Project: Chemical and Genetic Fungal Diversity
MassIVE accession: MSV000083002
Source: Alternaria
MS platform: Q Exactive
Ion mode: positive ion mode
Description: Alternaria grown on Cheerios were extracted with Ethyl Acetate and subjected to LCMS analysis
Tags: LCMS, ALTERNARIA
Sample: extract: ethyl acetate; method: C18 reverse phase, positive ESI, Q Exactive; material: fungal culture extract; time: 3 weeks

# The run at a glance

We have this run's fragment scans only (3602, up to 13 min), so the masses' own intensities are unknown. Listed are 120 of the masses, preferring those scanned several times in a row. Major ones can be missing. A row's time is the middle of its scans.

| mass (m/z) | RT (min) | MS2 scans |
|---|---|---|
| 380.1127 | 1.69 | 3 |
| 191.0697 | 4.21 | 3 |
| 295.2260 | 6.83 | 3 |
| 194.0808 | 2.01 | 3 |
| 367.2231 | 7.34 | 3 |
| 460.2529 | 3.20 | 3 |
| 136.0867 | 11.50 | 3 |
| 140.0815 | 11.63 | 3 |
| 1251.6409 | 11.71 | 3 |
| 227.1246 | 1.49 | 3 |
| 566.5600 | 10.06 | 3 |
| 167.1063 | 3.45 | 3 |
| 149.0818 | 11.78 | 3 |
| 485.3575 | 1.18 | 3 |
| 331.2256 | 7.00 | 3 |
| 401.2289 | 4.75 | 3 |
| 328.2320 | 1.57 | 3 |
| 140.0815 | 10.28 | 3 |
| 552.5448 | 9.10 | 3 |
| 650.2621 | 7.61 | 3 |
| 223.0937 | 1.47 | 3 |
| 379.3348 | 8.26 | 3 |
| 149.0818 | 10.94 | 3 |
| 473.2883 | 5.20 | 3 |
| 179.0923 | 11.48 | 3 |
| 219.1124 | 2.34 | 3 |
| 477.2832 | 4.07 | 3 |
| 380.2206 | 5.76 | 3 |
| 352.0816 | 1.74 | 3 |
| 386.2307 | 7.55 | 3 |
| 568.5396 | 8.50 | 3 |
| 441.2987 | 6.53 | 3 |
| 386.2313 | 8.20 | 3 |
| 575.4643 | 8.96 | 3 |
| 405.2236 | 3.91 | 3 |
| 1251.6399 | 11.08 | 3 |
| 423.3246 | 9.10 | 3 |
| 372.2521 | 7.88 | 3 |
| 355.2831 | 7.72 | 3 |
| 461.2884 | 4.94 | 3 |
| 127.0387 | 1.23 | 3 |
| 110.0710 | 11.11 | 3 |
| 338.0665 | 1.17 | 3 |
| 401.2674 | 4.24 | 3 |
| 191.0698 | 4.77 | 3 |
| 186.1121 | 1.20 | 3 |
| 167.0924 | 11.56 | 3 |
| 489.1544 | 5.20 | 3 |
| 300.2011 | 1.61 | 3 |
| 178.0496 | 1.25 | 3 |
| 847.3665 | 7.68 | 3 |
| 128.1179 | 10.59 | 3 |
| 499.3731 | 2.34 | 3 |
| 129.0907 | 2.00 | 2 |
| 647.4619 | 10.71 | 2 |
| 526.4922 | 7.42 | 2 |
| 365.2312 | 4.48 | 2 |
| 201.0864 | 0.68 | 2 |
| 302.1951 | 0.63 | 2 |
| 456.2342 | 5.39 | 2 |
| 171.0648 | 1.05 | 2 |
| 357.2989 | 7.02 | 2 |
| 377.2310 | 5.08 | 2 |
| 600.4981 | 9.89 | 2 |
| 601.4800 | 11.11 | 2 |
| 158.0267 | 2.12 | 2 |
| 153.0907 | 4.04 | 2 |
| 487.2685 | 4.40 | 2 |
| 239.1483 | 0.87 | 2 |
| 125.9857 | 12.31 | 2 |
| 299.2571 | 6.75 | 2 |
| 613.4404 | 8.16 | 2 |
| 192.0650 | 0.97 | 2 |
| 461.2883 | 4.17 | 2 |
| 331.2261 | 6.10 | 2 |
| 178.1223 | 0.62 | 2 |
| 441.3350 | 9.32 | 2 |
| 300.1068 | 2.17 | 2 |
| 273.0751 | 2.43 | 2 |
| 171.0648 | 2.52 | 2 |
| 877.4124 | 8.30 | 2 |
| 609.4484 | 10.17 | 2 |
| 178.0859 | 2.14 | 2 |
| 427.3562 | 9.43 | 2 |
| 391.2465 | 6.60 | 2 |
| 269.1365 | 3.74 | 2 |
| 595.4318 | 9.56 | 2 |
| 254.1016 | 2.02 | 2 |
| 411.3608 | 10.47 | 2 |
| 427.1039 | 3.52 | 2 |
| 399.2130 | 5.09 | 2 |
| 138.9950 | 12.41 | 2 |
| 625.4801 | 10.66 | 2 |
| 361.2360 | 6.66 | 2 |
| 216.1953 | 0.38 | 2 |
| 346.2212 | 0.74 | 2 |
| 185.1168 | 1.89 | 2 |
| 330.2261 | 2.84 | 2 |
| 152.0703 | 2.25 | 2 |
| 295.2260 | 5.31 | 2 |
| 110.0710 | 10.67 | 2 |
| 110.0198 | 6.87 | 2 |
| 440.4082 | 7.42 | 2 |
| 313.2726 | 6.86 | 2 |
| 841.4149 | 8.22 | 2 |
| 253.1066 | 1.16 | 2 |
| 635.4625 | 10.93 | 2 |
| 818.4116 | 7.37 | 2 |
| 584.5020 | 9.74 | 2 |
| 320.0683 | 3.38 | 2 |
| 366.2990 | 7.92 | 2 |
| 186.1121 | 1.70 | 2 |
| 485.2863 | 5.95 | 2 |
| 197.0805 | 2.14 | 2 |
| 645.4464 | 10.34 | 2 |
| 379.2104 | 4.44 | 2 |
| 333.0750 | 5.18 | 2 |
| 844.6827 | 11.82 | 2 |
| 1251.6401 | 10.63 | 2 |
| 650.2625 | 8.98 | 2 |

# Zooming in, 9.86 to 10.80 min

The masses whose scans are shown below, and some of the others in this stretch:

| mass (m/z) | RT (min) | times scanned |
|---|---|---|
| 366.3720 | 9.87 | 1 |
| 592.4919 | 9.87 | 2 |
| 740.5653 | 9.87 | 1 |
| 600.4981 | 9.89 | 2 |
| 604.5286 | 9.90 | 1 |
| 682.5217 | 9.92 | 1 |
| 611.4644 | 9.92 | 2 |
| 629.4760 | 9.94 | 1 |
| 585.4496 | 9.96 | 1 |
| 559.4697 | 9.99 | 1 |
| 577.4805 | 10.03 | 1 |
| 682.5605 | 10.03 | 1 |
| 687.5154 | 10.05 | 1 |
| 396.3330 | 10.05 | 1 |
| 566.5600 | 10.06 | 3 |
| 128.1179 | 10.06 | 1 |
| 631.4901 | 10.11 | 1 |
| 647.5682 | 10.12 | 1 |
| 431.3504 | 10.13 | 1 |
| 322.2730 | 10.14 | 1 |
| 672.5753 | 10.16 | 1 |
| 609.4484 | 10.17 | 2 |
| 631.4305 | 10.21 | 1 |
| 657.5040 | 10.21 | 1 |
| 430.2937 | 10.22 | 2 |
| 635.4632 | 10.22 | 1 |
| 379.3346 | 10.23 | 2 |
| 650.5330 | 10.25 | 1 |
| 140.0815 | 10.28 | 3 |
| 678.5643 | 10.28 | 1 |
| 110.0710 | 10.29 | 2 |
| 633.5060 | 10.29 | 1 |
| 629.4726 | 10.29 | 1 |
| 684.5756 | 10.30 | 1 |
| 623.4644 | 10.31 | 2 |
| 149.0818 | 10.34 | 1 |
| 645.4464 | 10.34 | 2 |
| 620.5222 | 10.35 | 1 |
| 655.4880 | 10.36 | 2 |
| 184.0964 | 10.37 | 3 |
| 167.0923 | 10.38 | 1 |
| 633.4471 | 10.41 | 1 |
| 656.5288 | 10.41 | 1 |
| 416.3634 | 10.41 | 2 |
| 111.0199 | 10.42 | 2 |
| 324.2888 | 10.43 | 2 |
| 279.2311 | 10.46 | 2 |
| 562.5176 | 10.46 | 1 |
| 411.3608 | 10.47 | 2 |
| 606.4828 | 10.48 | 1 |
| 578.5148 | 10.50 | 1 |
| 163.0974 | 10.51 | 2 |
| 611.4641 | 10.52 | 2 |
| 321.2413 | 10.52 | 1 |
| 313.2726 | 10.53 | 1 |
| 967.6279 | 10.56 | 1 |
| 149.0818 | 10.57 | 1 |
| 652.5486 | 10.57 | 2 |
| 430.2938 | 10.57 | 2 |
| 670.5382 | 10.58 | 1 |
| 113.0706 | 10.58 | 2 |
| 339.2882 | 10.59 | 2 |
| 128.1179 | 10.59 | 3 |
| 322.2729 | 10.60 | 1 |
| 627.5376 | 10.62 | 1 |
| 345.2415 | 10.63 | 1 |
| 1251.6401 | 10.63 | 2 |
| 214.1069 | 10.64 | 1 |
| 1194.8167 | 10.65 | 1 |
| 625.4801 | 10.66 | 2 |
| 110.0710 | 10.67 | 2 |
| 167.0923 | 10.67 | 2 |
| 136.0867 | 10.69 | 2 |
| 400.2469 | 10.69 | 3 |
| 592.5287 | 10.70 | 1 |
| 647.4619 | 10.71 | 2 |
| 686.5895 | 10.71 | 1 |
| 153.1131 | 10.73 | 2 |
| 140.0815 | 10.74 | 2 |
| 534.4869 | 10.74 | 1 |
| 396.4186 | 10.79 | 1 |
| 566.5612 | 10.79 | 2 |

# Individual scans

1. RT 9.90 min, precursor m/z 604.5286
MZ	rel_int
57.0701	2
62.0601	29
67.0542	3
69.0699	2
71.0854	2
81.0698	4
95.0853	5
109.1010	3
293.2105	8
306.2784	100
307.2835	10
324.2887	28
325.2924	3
Ion formula probably C38H70NO4+. This ion alone may not settle the call. Confidence 0.62.
Peaks:
- 324.2887 = C20H38NO2+
- 306.2784 = C20H36NO+
- 293.2105 = C18H29O3+
- 95.0853 = C7H11+
- 81.0698 = C6H9+
- 62.0601 = C2H8NO+

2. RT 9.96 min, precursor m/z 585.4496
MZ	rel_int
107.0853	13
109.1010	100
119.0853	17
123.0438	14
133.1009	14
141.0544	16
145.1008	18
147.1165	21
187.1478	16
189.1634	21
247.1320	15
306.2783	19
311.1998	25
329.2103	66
Ion formula probably C37H61O5+. Confidence 0.81.
Peaks:
- 329.2103 = C21H29O3+
- 311.1998 = C21H27O2+
- 247.1320 = C15H19O3+
- 189.1634 = C14H21+
- 187.1478 = C14H19+
- 147.1165 = C11H15+
- 145.1008 = C11H13+
- 141.0544 = C7H9O3+
- 133.1009 = C10H13+
- 123.0438 = C7H7O2+
- 119.0853 = C9H11+
- 109.1010 = C8H13+
- 107.0853 = C8H11+

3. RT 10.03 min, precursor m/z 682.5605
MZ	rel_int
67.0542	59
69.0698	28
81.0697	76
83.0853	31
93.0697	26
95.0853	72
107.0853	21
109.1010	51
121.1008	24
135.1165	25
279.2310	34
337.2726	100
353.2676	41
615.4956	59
C40H76NO7+; most likely C40H72O7 as [M+NH4]+. No structure assigned. Confidence 0.98.
Peaks:
- 615.4956 = C39H67O5+
- 353.2676 = C21H37O4+
- 337.2726 = C21H37O3+
- 279.2310 = C18H31O2+
- 135.1165 = C10H15+
- 109.1010 = C8H13+
- 107.0853 = C8H11+
- 95.0853 = C7H11+
- 93.0697 = C7H9+
- 83.0853 = C6H11+
- 81.0697 = C6H9+
- 69.0698 = C5H9+
- 67.0542 = C5H7+

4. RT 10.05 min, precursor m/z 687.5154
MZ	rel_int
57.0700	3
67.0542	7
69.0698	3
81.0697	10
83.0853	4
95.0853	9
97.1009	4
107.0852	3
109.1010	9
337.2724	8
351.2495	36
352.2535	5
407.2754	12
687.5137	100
Elutes with scan 3, and the two masses fit one molecule, C40H72O7, as [M+NH4]+ there and [M+Na]+ here. The ion is then C40H72NaO7+.
Peaks:
- 687.5137 = C40H72NaO7+ precursor
- 407.2754 = C22H40NaO5+
- 351.2495 = C19H36NaO4+
- 337.2724 = C21H37O3+
- 109.1010 = C8H13+
- 107.0852 = C8H11+
- 97.1009 = C7H13+
- 95.0853 = C7H11+
- 83.0853 = C6H11+
- 81.0697 = C6H9+
- 69.0698 = C5H9+
- 67.0542 = C5H7+
- 57.0700 = C4H9+

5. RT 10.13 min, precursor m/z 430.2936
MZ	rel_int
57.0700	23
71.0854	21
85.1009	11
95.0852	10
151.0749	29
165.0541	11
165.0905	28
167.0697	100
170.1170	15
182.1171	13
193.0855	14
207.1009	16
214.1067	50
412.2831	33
Ion formula C26H40NO4+; adduct and structure open. Confidence 0.99.
Peaks:
- 412.2831 = C26H38NO3+ (H2O lost)
- 214.1067 = C10H16NO4+
- 207.1009 = C12H15O3+
- 193.0855 = C11H13O3+
- 182.1171 = C10H16NO2+
- 170.1170 = C9H16NO2+
- 167.0697 = C9H11O3+
- 165.0905 = C10H13O2+
- 165.0541 = C9H9O3+
- 151.0749 = C9H11O2+
- 95.0852 = C7H11+
- 85.1009 = C6H13+
- 71.0854 = C5H11+
- 57.0700 = C4H9+

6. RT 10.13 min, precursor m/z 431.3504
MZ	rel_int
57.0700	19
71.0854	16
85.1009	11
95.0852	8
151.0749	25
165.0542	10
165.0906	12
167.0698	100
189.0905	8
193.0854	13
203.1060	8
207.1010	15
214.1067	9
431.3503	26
Ion formula C28H47O3+; adduct and structure open. Confidence 0.99. Likely class: Prenol lipids.
Peaks:
- 431.3503 = C28H47O3+ precursor
- 207.1010 = C12H15O3+
- 203.1060 = C13H15O2+
- 193.0854 = C11H13O3+
- 189.0905 = C12H13O2+
- 167.0698 = C9H11O3+
- 165.0906 = C10H13O2+
- 165.0542 = C9H9O3+
- 151.0749 = C9H11O2+
- 95.0852 = C7H11+
- 85.1009 = C6H13+
- 71.0854 = C5H11+
- 57.0700 = C4H9+

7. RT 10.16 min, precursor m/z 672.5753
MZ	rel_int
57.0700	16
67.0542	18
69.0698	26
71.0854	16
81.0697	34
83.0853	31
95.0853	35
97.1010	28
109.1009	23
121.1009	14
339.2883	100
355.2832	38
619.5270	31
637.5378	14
Ion formula C39H78NO7+; adduct and structure open. Confidence 0.99. Likely class: Glycerolipids.
Peaks:
- 637.5378 = C39H73O6+ (H2O + NH3 lost)
- 619.5270 = C39H71O5+ (2 H2O + NH3 lost)
- 355.2832 = C21H39O4+
- 339.2883 = C21H39O3+
- 109.1009 = C8H13+
- 97.1010 = C7H13+
- 95.0853 = C7H11+
- 83.0853 = C6H11+
- 81.0697 = C6H9+
- 71.0854 = C5H11+
- 69.0698 = C5H9+
- 67.0542 = C5H7+
- 57.0700 = C4H9+

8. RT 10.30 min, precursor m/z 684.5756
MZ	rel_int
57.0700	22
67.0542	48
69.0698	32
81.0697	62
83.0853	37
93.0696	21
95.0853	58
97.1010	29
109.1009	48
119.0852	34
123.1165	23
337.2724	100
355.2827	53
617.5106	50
C40H78NO7+; most likely C40H74O7 as [M+NH4]+. No structure assigned. Confidence 0.97.
Peaks:
- 617.5106 = C39H69O5+
- 355.2827 = C21H39O4+
- 337.2724 = C21H37O3+
- 123.1165 = C9H15+
- 119.0852 = C9H11+
- 109.1009 = C8H13+
- 97.1010 = C7H13+
- 95.0853 = C7H11+
- 93.0696 = C7H9+
- 83.0853 = C6H11+
- 81.0697 = C6H9+
- 69.0698 = C5H9+
- 67.0542 = C5H7+
- 57.0700 = C4H9+

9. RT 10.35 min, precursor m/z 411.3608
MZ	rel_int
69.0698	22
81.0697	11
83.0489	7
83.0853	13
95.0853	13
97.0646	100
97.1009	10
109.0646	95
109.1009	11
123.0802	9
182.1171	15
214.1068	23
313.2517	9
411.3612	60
C29H47O+; most likely C29H46O as [M+H]+. No structure assigned. Confidence 0.96.
Peaks:
- 411.3612 = C29H47O+ precursor
- 313.2517 = C22H33O+ (C7H14 lost)
- 123.0802 = C8H11O+
- 109.1009 = C8H13+
- 109.0646 = C7H9O+
- 97.1009 = C7H13+
- 97.0646 = C6H9O+
- 95.0853 = C7H11+
- 83.0853 = C6H11+
- 83.0489 = C5H7O+
- 81.0697 = C6H9+
- 69.0698 = C5H9+
Chance of each structure for C29H46O [M+H]+:
- Stigmasta-4,22-dien-3-one, CCC(C=CC(C)C1CCC2C3CCC4=CC(=O)CCC4(C)C3CCC12C)C(C)C, p=0.21
- C=C(CCC(C)C1CCC2C3CCC4=CC(=O)CCC4(C)C3CCC12C)C(C)CC, p=0.03
- none of these, p=0.76

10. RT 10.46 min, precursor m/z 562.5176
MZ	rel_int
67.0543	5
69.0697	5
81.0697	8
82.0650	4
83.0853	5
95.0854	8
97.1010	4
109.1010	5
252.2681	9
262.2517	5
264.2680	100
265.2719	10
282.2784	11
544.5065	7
The fragments point to ceramide: Cer 18:1;O2/18:2, C36H67NO3, [M+H]+. Double-bond positions are not determined.
Peaks:
- 544.5065 = C36H66NO2+ (H2O lost)
- 282.2784 = C18H36NO+
- 264.2680 = C18H34N+
- 262.2517 = C18H32N+
- 252.2681 = C17H34N+
- 109.1010 = C8H13+
- 97.1010 = C7H13+
- 95.0854 = C7H11+
- 83.0853 = C6H11+
- 81.0697 = C6H9+
- 69.0697 = C5H9+
- 67.0543 = C5H7+

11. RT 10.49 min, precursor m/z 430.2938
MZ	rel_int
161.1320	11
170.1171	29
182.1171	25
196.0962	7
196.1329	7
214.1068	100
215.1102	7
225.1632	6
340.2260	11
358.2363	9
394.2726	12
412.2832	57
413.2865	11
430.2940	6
Level 2: C26H39NO4 | [M+H]+ | CCC(C)c1c(O)c(C(=O)C2C3C(C)CC(C)CC3C=CC2C2(C)OC2C)c(O)n1C.
Peaks:
- 430.2940 = C26H40NO4+ precursor
- 412.2832 = C26H38NO3+ (H2O lost)
- 394.2726 = C26H36NO2+ (2 H2O lost)
- 358.2363 = C22H32NO3+ from *C1C=CC2CC(C)CC(C)C2C1C(=O)c1c(O)c(C(C)CC)n(C)c1O
- 340.2260 = C22H30NO2+ (C4H10O2 lost)
- 225.1632 = C17H21+
- 214.1068 = C10H16NO4+
- 196.1329 = C11H18NO2+
- 196.0962 = C10H14NO3+ from *C(=O)c1c(O)c(C(C)CC)n(C)c1O
- 182.1171 = C10H16NO2+
- 170.1171 = C9H16NO2+ from *c1c(O)c(C(C)CC)n(C)c1O
- 161.1320 = C12H17+

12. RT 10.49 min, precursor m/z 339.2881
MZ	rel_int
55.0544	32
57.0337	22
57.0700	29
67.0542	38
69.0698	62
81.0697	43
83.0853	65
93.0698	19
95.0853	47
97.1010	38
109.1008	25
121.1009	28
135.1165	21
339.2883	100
Ion formula C21H39O3+; adduct and structure open. Confidence 1.00.
Peaks:
- 339.2883 = C21H39O3+ precursor
- 135.1165 = C10H15+
- 109.1008 = C8H13+
- 97.1010 = C7H13+
- 95.0853 = C7H11+
- 93.0698 = C7H9+
- 83.0853 = C6H11+
- 81.0697 = C6H9+
- 69.0698 = C5H9+
- 67.0542 = C5H7+
- 57.0700 = C4H9+
- 57.0337 = C3H5O+
- 55.0544 = C4H7+

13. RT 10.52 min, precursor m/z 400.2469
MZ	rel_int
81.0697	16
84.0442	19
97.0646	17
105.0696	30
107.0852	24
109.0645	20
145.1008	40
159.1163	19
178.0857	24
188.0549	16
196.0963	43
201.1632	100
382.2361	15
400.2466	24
[M+H]+ of C24H33NO4. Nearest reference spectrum Altersetin, CC=CC=CC1C=CC2CC(C)CCC2C1(C)C(O)=C1C(=O)C(C(C)O)N=C1O; the fit is partial, so an isomer is as likely. Ambiguous: CC=CC=CC1C=CC2CC(C)CCC2C1(C)C(=O)c1c(O)[nH]c(C(C)O)c1O fits too. Class: Organoheterocyclic compounds / Pyrrolines.
Peaks:
- 400.2466 = C24H34NO4+ precursor
- 382.2361 = C24H32NO3+ (H2O lost)
- 201.1632 = C15H21+
- 196.0963 = C10H14NO3+
- 178.0857 = C10H12NO2+
- 159.1163 = C12H15+
- 145.1008 = C11H13+
- 107.0852 = C8H11+
- 105.0696 = C8H9+
- 84.0442 = C4H6NO+
- 81.0697 = C6H9+

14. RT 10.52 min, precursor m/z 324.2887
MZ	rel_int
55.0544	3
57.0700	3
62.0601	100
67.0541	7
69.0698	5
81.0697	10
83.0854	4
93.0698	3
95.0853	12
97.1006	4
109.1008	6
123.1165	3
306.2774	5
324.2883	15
[M+H]+ of NAE 18:2, C20H37NO2. Confidence 0.99.
Peaks:
- 324.2883 = C20H38NO2+ precursor
- 306.2774 = C20H36NO+ (H2O lost)
- 109.1008 = C8H13+
- 97.1006 = C7H13+
- 95.0853 = C7H11+
- 83.0854 = C6H11+
- 81.0697 = C6H9+
- 69.0698 = C5H9+
- 67.0541 = C5H7+
- 62.0601 = C2H8NO+

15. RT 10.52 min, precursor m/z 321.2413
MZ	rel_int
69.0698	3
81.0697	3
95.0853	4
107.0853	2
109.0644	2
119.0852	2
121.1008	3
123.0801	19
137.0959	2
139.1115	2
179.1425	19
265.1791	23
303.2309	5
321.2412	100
Ion formula C20H33O3+; adduct and structure open. Confidence 1.00.
Peaks:
- 321.2412 = C20H33O3+ precursor
- 303.2309 = C20H31O2+ (H2O lost)
- 265.1791 = C16H25O3+ (C4H8 lost)
- 179.1425 = C12H19O+
- 139.1115 = C9H15O+
- 137.0959 = C9H13O+
- 123.0801 = C8H11O+
- 119.0852 = C9H11+
- 109.0644 = C7H9O+
- 107.0853 = C8H11+
- 95.0853 = C7H11+
- 81.0697 = C6H9+
- 69.0698 = C5H9+

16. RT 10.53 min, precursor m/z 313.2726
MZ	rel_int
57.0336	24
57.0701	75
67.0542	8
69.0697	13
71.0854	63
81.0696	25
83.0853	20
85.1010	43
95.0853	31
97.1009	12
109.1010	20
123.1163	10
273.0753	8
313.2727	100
Ion formula C19H37O3+; adduct and structure open. Confidence 1.00. Likely class: Glycerolipids.
Peaks:
- 313.2727 = C19H37O3+ precursor
- 123.1163 = C9H15+
- 109.1010 = C8H13+
- 97.1009 = C7H13+
- 95.0853 = C7H11+
- 85.1010 = C6H13+
- 83.0853 = C6H11+
- 81.0696 = C6H9+
- 71.0854 = C5H11+
- 69.0697 = C5H9+
- 67.0542 = C5H7+
- 57.0701 = C4H9+
- 57.0336 = C3H5O+

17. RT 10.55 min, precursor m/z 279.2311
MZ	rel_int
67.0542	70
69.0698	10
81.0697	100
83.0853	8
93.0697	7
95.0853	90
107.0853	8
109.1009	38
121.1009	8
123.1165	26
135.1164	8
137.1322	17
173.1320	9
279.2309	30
Ion formula C18H31O2+; adduct and structure open. Confidence 1.00. Likely class: Fatty Acyls.
Peaks:
- 279.2309 = C18H31O2+ precursor
- 137.1322 = C10H17+
- 135.1164 = C10H15+
- 123.1165 = C9H15+
- 109.1009 = C8H13+
- 107.0853 = C8H11+
- 95.0853 = C7H11+
- 93.0697 = C7H9+
- 83.0853 = C6H11+
- 81.0697 = C6H9+
- 69.0698 = C5H9+
- 67.0542 = C5H7+

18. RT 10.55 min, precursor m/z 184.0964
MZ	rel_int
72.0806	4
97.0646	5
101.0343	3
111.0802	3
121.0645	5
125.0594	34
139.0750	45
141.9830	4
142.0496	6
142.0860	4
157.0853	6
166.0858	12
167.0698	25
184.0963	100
C9H14NO3+; most likely C9H13NO3 as [M+H]+. No structure assigned. Confidence 0.92.
Peaks:
- 184.0963 = C9H14NO3+ precursor
- 167.0698 = C9H11O3+ (NH3 lost)
- 166.0858 = C9H12NO2+ (H2O lost)
- 157.0853 = C8H13O3+ (HCN lost)
- 142.0860 = C7H12NO2+ (C2H2O lost)
- 142.0496 = C6H8NO3+ (C3H6 lost)
- 139.0750 = C8H11O2+ (CH3NO lost)
- 125.0594 = C7H9O2+ (C2H5NO lost)
- 121.0645 = C8H9O+ (CH5NO2 lost)
- 111.0802 = C7H11O+ (C2H3NO2 lost)
- 97.0646 = C6H9O+ (C3H5NO2 lost)
- 72.0806 = C4H10N+
Chance of each structure for C9H13NO3 [M+H]+:
- 3-Aipta, CC(=O)C1=C(O)C(C(C)C)NC1=O, p=0.15
- none of these, p=0.85

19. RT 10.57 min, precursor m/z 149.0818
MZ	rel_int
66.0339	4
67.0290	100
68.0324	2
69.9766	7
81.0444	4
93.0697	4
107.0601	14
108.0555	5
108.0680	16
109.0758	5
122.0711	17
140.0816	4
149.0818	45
Ion formula C7H9N4+; adduct and structure open. Confidence 1.00.
Peaks:
- 149.0818 = C7H9N4+ precursor
- 122.0711 = C6H8N3+ (HCN lost)
- 109.0758 = C6H9N2+ (CN2 lost)
- 108.0680 = C6H8N2+•
- 108.0555 = C5H6N3+ (C2H3N lost)
- 107.0601 = C6H7N2+ (CH2N2 lost)
- 67.0290 = C3H3N2+ (C4H6N2 lost)

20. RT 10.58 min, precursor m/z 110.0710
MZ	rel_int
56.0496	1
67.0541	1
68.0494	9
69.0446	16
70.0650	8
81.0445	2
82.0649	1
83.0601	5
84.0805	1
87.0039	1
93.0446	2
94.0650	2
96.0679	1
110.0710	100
Ion formula C5H8N3+; adduct and structure open. Confidence 1.00.
Peaks:
- 110.0710 = C5H8N3+ precursor
- 93.0446 = C5H5N2+ (NH3 lost)
- 83.0601 = C4H7N2+ (HCN lost)
- 81.0445 = C4H5N2+ (CH3N lost)
- 70.0650 = C4H8N+ (CN2 lost)
- 69.0446 = C3H5N2+ (C2H3N lost)
- 68.0494 = C4H6N+ (CH2N2 lost)
- 56.0496 = C3H6N+ (C2H2N2 lost)

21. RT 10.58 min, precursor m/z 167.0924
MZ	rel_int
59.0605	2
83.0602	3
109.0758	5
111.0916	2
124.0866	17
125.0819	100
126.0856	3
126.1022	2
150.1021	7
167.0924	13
C7H11N4O+; most likely C7H10N4O as [M+H]+. No structure assigned. Confidence 0.94. Likely class: Organonitrogen compounds.
Peaks:
- 167.0924 = C7H11N4O+ precursor
- 125.0819 = C5H9N4+ (C2H2O lost)
- 124.0866 = C6H10N3+ (HNCO lost)
- 109.0758 = C6H9N2+ (CH2N2O lost)
Chance of each structure for C7H10N4O [M+H]+:
- CC(=O)Nc1nc(C)nc(C)n1 (in silico), p=0.06
- CC(=O)Nc1nnc(C)c(C)n1 (in silico), p=0.05
- N-[6-(methylamino)pyrimidin-4-yl]acetamide, CNc1cc(NC(C)=O)ncn1, p=0.04
- none of these, p=0.85

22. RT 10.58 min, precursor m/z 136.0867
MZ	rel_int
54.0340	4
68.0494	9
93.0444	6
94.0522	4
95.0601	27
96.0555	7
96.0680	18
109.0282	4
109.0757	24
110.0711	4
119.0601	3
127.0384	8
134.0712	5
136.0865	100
Ion formula C7H10N3+; adduct and structure open. Confidence 1.00.
Peaks:
- 136.0865 = C7H10N3+ precursor
- 119.0601 = C7H7N2+ (NH3 lost)
- 110.0711 = C5H8N3+ (C2H2 lost)
- 109.0757 = C6H9N2+ (HCN lost)
- 96.0555 = C4H6N3+ (C3H4 lost)
- 95.0601 = C5H7N2+ (C2H3N lost)
- 94.0522 = C5H6N2+•
- 93.0444 = C5H5N2+ (C2H5N lost)
- 68.0494 = C4H6N+ (C3H4N2 lost)
- 54.0340 = C3H4N+ (C4H6N2 lost)

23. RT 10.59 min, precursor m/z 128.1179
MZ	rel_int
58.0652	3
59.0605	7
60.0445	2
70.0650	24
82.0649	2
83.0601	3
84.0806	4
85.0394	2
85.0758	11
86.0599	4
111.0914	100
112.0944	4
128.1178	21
Ion formula C6H14N3+; adduct and structure open. Confidence 1.00.
Peaks:
- 128.1178 = C6H14N3+ precursor
- 111.0914 = C6H11N2+ (NH3 lost)
- 85.0758 = C4H9N2+ (C2H5N lost)
- 70.0650 = C4H8N+ (C2H6N2 lost)
- 59.0605 = C2H7N2+ (C4H7N lost)
Chance of each structure for C6H13N3 [M+H]+:
- 2-(2-methyl-4,5-dihydroimidazol-1-yl)ethanamine, CC1=NCCN1CCN, p=0.10
- none of these, p=0.90

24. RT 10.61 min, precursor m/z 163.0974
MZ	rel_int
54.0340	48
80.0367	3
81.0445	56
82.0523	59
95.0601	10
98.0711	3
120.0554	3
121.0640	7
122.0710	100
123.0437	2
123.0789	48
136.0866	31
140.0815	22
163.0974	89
Ion formula C8H11N4+; adduct and structure open. Confidence 1.00.
Peaks:
- 163.0974 = C8H11N4+ precursor
- 136.0866 = C7H10N3+ (HCN lost)
- 123.0789 = C6H9N3+•
- 122.0710 = C6H8N3+ (C2H3N lost)
- 95.0601 = C5H7N2+ (C3H4N2 lost)
- 81.0445 = C4H5N2+ (C4H6N2 lost)
- 54.0340 = C3H4N+

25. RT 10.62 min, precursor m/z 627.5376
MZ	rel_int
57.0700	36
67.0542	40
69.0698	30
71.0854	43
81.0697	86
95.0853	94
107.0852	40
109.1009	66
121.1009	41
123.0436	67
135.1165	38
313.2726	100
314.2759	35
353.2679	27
Ion formula C37H72NO6+; adduct and structure open. Confidence 0.94. Likely class: Glycerolipids. What was isolated is the M+1 isotope of that ion.

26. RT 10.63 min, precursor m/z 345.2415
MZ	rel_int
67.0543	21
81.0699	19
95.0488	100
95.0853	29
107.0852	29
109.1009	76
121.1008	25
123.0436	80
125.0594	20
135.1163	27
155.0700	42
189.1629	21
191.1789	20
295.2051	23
Ion formula C22H33O3+; adduct and structure open. Confidence 1.00. Likely class: Prenol lipids.
Peaks:
- 295.2051 = C21H27O+
- 191.1789 = C14H23+
- 189.1629 = C14H21+
- 155.0700 = C8H11O3+
- 135.1163 = C10H15+
- 125.0594 = C7H9O2+
- 123.0436 = C7H7O2+
- 109.1009 = C8H13+
- 107.0852 = C8H11+
- 95.0853 = C7H11+
- 95.0488 = C6H7O+
- 81.0699 = C6H9+
- 67.0543 = C5H7+

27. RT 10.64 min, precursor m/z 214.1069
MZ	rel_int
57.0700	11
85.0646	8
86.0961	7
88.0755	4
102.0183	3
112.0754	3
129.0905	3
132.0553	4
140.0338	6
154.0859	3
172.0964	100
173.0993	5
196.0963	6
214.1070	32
Ion formula C10H16NO4+; adduct and structure open. Confidence 1.00.
Peaks:
- 214.1070 = C10H16NO4+ precursor
- 196.0963 = C10H14NO3+ (H2O lost)
- 172.0964 = C8H14NO3+ (C2H2O lost)
- 140.0338 = C6H6NO3+ (C4H10O lost)
- 88.0755 = C4H10NO+
- 86.0961 = C5H12N+
- 85.0646 = C5H9O+
- 57.0700 = C4H9+

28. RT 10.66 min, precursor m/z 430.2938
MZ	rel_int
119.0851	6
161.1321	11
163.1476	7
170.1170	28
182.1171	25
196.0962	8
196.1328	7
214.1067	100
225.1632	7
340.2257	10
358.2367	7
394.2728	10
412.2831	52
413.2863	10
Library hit: CCC(C)c1c(O)c(C(=O)C2C3C(C)CC(C)CC3C=CC2C2(C)OC2C)c(O)n1C; C26H39NO4; [M+H]+. Stereochemistry is not determined.
Peaks:
- 412.2831 = C26H38NO3+ (H2O lost)
- 394.2728 = C26H36NO2+ (2 H2O lost)
- 358.2367 = C22H32NO3+ from *C1C=CC2CC(C)CC(C)C2C1C(=O)c1c(O)c(C(C)CC)n(C)c1O
- 340.2257 = C22H30NO2+ (C4H10O2 lost)
- 225.1632 = C17H21+
- 214.1067 = C10H16NO4+
- 196.1328 = C11H18NO2+
- 196.0962 = C10H14NO3+ from *C(=O)c1c(O)c(C(C)CC)n(C)c1O
- 182.1171 = C10H16NO2+
- 170.1170 = C9H16NO2+ from *c1c(O)c(C(C)CC)n(C)c1O
- 163.1476 = C12H19+
- 161.1321 = C12H17+
- 119.0851 = C9H11+

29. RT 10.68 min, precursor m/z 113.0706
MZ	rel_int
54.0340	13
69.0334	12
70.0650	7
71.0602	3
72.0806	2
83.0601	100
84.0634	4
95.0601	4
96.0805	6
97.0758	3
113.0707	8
Ion formula C5H9N2O+; adduct and structure open. Confidence 1.00.
Peaks:
- 113.0707 = C5H9N2O+ precursor
- 95.0601 = C5H7N2+ (H2O lost)
- 83.0601 = C4H7N2+ (CH2O lost)
- 70.0650 = C4H8N+ (HNCO lost)
- 69.0334 = C4H5O+ (CH4N2 lost)
- 54.0340 = C3H4N+ (C2H5NO lost)

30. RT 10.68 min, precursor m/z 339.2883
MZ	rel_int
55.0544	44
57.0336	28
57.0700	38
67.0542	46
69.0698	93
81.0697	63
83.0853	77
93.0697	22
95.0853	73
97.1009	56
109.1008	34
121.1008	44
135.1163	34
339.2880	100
Ion formula C21H39O3+; adduct and structure open. Confidence 1.00.
Peaks:
- 339.2880 = C21H39O3+ precursor
- 135.1163 = C10H15+
- 109.1008 = C8H13+
- 97.1009 = C7H13+
- 95.0853 = C7H11+
- 93.0697 = C7H9+
- 83.0853 = C6H11+
- 81.0697 = C6H9+
- 69.0698 = C5H9+
- 67.0542 = C5H7+
- 57.0700 = C4H9+
- 57.0336 = C3H5O+
- 55.0544 = C4H7+

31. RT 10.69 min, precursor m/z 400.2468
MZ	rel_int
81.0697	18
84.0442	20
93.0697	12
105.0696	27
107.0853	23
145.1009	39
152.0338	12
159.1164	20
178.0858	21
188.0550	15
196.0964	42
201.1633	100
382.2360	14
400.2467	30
[M+H]+, C24H33NO4, C1(C)CCC2C(C=CC(C=CC=CC)C2(C)C(O)=C2C(=O)C(C(C)O)N=C2O)C1, Altersetin [level 2] The spectrum does not separate it from CC=CC=CC1C=CC2CC(C)CCC2C1(C)C(=O)c1c(O)[nH]c(C(C)O)c1O.
Peaks:
- 400.2467 = C24H34NO4+ precursor
- 382.2360 = C24H32NO3+ (H2O lost)
- 201.1633 = C15H21+
- 196.0964 = C10H14NO3+
- 178.0858 = C10H12NO2+
- 159.1164 = C12H15+
- 152.0338 = C7H6NO3+
- 145.1009 = C11H13+
- 107.0853 = C8H11+
- 105.0696 = C8H9+
- 93.0697 = C7H9+
- 84.0442 = C4H6NO+
- 81.0697 = C6H9+

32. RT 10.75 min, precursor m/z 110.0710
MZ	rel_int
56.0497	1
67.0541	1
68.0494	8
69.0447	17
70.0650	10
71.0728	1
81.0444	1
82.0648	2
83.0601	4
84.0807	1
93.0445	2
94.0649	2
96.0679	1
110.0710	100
Ion formula C5H8N3+; adduct and structure open. Confidence 1.00.
Peaks:
- 110.0710 = C5H8N3+ precursor
- 93.0445 = C5H5N2+ (NH3 lost)
- 83.0601 = C4H7N2+ (HCN lost)
- 81.0444 = C4H5N2+ (CH3N lost)
- 70.0650 = C4H8N+ (CN2 lost)
- 69.0447 = C3H5N2+ (C2H3N lost)
- 68.0494 = C4H6N+ (CH2N2 lost)
- 56.0497 = C3H6N+ (C2H2N2 lost)

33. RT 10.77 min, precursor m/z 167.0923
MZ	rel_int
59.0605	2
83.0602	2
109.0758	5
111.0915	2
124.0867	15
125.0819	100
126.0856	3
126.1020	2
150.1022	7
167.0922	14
C7H11N4O+; most likely C7H10N4O as [M+H]+. No structure assigned. Confidence 0.95. Likely class: Organonitrogen compounds.
Peaks:
- 167.0922 = C7H11N4O+ precursor
- 125.0819 = C5H9N4+ (C2H2O lost)
- 124.0867 = C6H10N3+ (HNCO lost)
- 109.0758 = C6H9N2+ (CH2N2O lost)
Chance of each structure for C7H10N4O [M+H]+:
- CC(=O)Nc1nc(C)nc(C)n1 (in silico), p=0.06
- CC(=O)Nc1nnc(C)c(C)n1 (in silico), p=0.05
- N-[6-(methylamino)pyrimidin-4-yl]acetamide, CNc1cc(NC(C)=O)ncn1, p=0.04
- none of these, p=0.85

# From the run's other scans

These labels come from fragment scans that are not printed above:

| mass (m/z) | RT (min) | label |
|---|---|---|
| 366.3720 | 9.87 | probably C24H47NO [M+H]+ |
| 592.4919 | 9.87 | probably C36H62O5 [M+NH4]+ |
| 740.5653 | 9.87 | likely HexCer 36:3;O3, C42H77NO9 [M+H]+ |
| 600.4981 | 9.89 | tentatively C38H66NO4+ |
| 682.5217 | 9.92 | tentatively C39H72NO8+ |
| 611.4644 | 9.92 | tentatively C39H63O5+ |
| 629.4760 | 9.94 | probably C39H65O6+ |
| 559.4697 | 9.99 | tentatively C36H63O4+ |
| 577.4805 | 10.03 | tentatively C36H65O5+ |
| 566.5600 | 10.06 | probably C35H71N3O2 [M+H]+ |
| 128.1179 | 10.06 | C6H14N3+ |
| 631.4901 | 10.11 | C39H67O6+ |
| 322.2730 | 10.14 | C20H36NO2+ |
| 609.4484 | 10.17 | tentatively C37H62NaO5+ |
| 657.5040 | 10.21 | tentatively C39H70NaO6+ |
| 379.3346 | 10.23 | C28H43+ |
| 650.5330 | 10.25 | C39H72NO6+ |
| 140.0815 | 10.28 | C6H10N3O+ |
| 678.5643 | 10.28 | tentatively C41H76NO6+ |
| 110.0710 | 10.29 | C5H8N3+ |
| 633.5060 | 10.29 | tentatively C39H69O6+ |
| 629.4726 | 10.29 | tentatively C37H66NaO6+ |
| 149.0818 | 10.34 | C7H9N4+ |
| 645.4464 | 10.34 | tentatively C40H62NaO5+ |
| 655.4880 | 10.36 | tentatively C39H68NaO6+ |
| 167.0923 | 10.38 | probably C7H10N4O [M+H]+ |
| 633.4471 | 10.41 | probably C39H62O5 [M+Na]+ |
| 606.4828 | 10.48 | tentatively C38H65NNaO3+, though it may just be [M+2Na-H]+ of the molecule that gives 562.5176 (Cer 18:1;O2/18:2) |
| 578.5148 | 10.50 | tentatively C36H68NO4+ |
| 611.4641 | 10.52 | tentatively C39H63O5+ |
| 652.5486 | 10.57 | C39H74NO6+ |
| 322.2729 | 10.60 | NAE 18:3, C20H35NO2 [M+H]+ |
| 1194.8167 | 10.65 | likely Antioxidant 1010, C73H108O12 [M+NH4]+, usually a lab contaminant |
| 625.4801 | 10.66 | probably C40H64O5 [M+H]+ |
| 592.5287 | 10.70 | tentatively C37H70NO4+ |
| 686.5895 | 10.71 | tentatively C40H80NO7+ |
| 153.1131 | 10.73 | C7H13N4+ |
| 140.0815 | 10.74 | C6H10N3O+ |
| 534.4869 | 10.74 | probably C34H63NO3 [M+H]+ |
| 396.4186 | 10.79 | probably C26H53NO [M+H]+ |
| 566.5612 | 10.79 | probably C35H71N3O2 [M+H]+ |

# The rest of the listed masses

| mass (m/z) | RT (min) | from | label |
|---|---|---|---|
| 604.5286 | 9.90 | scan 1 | tentatively C38H70NO4+ |
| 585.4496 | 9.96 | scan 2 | tentatively C37H61O5+ |
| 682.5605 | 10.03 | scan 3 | probably C40H72O7 [M+NH4]+ |
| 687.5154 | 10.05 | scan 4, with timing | probably [M+Na]+ of the molecule that gives 682.5605 (C40H72O7) |
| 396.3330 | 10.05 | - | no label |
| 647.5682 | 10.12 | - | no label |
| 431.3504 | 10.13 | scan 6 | C28H47O3+ |
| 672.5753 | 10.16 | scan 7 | C39H78NO7+ |
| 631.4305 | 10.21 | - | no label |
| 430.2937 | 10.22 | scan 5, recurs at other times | C26H40NO4+ (perhaps background, or a peak's tail) |
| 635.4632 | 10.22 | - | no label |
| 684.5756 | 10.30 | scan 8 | probably C40H74O7 [M+NH4]+ |
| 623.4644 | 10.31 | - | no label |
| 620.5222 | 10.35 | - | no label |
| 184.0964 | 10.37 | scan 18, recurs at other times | probably C9H13NO3 [M+H]+ (perhaps background, or a peak's tail) |
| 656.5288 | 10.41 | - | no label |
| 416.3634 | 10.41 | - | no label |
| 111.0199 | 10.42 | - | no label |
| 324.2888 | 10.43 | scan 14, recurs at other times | NAE 18:2, C20H37NO2 [M+H]+ (perhaps background, or a peak's tail) |
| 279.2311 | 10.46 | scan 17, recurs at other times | C18H31O2+ (perhaps background, or a peak's tail) |
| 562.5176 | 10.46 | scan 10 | Cer 18:1;O2/18:2, C36H67NO3 [M+H]+ |
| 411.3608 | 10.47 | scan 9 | probably C29H46O [M+H]+ |
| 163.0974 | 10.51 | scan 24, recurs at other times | C8H11N4+ (perhaps background, or a peak's tail) |
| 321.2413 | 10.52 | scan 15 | C20H33O3+ |
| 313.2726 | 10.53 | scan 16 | C19H37O3+ |
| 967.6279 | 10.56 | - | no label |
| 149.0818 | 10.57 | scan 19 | C7H9N4+ |
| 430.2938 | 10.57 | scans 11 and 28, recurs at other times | putatively CCC(C)c1c(O)c(C(=O)C2C3C(C)CC(C)CC3C=CC2C2(C)OC2C)c(O)n1C, C26H39NO4 [M+H]+ (perhaps background, or a peak's tail) |
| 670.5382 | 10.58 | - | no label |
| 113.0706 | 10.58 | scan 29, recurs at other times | C5H9N2O+ (perhaps background, or a peak's tail) |
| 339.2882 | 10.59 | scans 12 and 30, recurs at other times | C21H39O3+ (perhaps background, or a peak's tail) |
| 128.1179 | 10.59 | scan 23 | C6H14N3+ |
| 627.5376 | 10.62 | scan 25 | perhaps an isotope peak of C37H72NO6+ |
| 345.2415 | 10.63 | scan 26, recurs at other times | C22H33O3+ (perhaps background, or a peak's tail) |
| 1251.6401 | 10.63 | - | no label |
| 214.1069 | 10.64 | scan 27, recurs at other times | C10H16NO4+ (perhaps background, or a peak's tail) |
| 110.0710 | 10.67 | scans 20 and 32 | C5H8N3+ |
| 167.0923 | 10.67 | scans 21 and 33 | probably C7H10N4O [M+H]+ |
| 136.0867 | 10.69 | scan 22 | C7H10N3+ |
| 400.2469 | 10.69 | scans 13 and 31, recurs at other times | putatively Altersetin or an isomer, C24H33NO4 [M+H]+ (perhaps background, or a peak's tail) |
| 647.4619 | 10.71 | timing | probably [M+Na]+ of the molecule that gives 625.4801 (C40H64O5) |

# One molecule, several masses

- At 10.03 min, 2 masses probably come from one molecule, C40H72O7: 682.5605 [M+NH4]+ and 687.5154 [M+Na]+.
- At 10.66 min, 2 masses probably come from one molecule, C40H64O5: 625.4801 [M+H]+ and 647.4619 [M+Na]+.